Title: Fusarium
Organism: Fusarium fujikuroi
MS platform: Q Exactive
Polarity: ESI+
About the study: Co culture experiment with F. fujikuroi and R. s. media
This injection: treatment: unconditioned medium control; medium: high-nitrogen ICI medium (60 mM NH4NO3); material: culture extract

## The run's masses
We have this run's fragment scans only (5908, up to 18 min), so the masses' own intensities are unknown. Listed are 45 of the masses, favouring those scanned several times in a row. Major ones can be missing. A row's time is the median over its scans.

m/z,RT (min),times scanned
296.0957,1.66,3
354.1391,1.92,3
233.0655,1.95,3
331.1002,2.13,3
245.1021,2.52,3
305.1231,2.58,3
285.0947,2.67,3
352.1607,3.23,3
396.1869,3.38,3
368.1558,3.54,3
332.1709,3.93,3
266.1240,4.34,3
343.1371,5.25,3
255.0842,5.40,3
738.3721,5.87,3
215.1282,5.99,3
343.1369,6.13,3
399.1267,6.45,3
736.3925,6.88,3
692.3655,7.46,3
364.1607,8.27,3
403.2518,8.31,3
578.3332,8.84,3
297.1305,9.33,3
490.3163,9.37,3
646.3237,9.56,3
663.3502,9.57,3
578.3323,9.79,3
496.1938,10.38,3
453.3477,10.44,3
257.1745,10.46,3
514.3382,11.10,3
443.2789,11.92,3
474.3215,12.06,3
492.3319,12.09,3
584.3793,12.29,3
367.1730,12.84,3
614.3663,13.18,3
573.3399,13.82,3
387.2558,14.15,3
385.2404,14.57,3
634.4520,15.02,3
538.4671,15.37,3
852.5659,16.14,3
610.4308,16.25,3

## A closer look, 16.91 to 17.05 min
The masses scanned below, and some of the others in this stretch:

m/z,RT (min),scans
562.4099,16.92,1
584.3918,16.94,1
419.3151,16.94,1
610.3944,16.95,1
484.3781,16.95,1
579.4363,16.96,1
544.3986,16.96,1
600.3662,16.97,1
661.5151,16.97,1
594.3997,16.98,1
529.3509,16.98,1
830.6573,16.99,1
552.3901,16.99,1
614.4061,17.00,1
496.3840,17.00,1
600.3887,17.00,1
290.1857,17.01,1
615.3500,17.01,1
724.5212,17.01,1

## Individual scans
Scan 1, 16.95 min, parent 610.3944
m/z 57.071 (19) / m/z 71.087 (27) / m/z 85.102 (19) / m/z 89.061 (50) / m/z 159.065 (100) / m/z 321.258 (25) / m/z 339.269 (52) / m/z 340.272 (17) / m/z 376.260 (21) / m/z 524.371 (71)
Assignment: Tentative composition C31H57NNaO9+. This ion alone may not settle the call. Estimated probability 0.60.
Peaks: 339.269 = C22H36NaO+; 321.258 = C24H33+; 159.065 = C7H11O4+; 85.102 = C6H13+; 71.087 = C5H11+; 57.071 = C4H9+

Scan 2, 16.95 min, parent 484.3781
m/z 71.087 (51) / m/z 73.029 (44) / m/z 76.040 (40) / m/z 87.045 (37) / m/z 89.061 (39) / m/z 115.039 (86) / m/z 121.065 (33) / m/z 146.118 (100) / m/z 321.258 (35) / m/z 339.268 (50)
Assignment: Tentative composition C31H50NO3+. This ion alone may not settle the call. Estimated probability 0.88.
Peaks: 339.268 = C24H35O+; 321.258 = C24H33+; 146.118 = C7H16NO2+; 121.065 = C8H9O+; 115.039 = C5H7O3+; 87.045 = C4H7O2+; 76.040 = C2H6NO2+; 73.029 = C3H5O2+; 71.087 = C5H11+

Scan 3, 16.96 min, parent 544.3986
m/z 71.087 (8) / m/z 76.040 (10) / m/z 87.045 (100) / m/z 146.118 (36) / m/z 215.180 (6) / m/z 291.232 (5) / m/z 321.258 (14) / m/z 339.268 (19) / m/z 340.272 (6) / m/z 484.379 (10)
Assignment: Formula candidates: C33H54NO5+ 0.79. Under C33H54NO5+: peaks explained: 484.379 C31H50NO3+, 339.268 C24H35O+, 321.258 C24H33+, 291.232 C19H31O2+, 215.180 C16H23+, 146.118 C7H16NO2+, 87.045 C4H7O2+, 76.040 C2H6NO2+, 71.087 C5H11+. Precursor loses C2H4O2 to 484.379.

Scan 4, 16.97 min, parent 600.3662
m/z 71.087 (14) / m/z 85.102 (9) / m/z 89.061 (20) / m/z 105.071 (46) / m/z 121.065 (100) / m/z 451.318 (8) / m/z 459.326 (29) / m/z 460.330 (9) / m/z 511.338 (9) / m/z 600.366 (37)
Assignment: C33H55KNO6+; most likely C33H55NO6 as [M+K]+. No structure assigned. This ion alone may not settle the call. Estimated probability 0.78.
Peaks: 600.366 = precursor; 451.318 = C25H48KO4+; 121.065 = C8H9O+; 105.071 = C8H9+; 85.102 = C6H13+; 71.087 = C5H11+

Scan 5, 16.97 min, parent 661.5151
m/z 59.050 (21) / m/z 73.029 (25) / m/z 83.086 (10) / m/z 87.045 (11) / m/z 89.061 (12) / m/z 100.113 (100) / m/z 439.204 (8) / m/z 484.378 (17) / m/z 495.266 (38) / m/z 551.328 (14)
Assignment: Tentative composition C39H69N2O6+. Estimated probability 0.56.
Peaks: 484.378 = C31H50NO3+; 100.113 = C6H14N+; 87.045 = C4H7O2+; 83.086 = C6H11+; 73.029 = C3H5O2+; 59.050 = C3H7O+

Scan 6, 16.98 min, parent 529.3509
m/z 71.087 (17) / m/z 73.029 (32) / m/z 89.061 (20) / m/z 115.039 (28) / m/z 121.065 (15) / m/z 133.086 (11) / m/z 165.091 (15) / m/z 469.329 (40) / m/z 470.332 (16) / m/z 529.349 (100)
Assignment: C30H50NaO6+; most likely C30H50O6 as [M+Na]+. No structure assigned. Estimated probability 0.94.
Peaks: 529.349 = precursor; 469.329 = C28H46NaO4+; 165.091 = C10H13O2+; 121.065 = C8H9O+; 115.039 = C5H7O3+; 73.029 = C3H5O2+; 71.087 = C5H11+

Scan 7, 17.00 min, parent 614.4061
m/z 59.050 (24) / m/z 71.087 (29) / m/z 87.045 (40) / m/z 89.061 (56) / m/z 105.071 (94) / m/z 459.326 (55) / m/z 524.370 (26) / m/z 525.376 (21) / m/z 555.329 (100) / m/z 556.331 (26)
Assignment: Small ions: 105.071 C8H9+, 89.061 C4H9O2+, 87.045 C4H7O2+, 71.087 C5H11+. Commonly read as 89.061 (polyethylene glycol unit), though other structures fit.

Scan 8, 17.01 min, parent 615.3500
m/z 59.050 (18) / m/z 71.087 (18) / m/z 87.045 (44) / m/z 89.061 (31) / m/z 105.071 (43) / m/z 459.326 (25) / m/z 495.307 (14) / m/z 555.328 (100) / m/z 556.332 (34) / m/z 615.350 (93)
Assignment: Tentative composition C33H52NaO9+. Estimated probability 0.81.
Peaks: 615.350 = precursor; 555.328 = C31H48NaO7+; 105.071 = C8H9+; 87.045 = C4H7O2+; 71.087 = C5H11+; 59.050 = C3H7O+

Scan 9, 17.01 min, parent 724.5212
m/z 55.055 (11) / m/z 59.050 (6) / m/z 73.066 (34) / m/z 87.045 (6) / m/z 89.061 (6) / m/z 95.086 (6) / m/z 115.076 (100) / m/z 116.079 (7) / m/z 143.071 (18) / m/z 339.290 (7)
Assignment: Tentative composition C39H76NNaO7P+. This ion alone may not settle the call. Estimated probability 0.54.
Peaks: 115.076 = C6H11O2+; 95.086 = C7H11+; 87.045 = C4H7O2+; 73.066 = C4H9O+; 59.050 = C3H7O+; 55.055 = C4H7+

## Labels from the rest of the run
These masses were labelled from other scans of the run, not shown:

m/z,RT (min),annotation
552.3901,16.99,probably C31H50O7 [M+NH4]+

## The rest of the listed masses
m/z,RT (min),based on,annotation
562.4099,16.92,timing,probably [M+H]+ of the molecule that gives 600.3662 (C33H55NO6)
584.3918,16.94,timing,probably [M+Na]+ of the molecule that gives 600.3662 (C33H55NO6)
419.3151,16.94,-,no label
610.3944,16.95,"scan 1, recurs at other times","tentatively C31H57NNaO9+ (perhaps background, or a peak's tail)"
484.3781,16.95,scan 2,tentatively C31H50NO3+
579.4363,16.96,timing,probably [M+NH4]+ of the molecule that gives 600.3662 (C33H55NO6)
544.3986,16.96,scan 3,no label
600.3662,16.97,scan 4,probably C33H55NO6 [M+K]+
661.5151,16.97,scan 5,tentatively C39H69N2O6+
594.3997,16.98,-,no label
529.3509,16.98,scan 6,probably C30H50O6 [M+Na]+
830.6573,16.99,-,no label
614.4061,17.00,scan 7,no label
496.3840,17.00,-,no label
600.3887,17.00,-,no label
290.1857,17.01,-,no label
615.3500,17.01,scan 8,tentatively C33H52NaO9+
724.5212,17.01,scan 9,tentatively C39H76NNaO7P+

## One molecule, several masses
- At 16.97 min, 4 masses probably come from one molecule, C33H55NO6: 600.3662 [M+K]+, 562.4099 [M+H]+, 584.3918 [M+Na]+ and 579.4363 [M+NH4]+.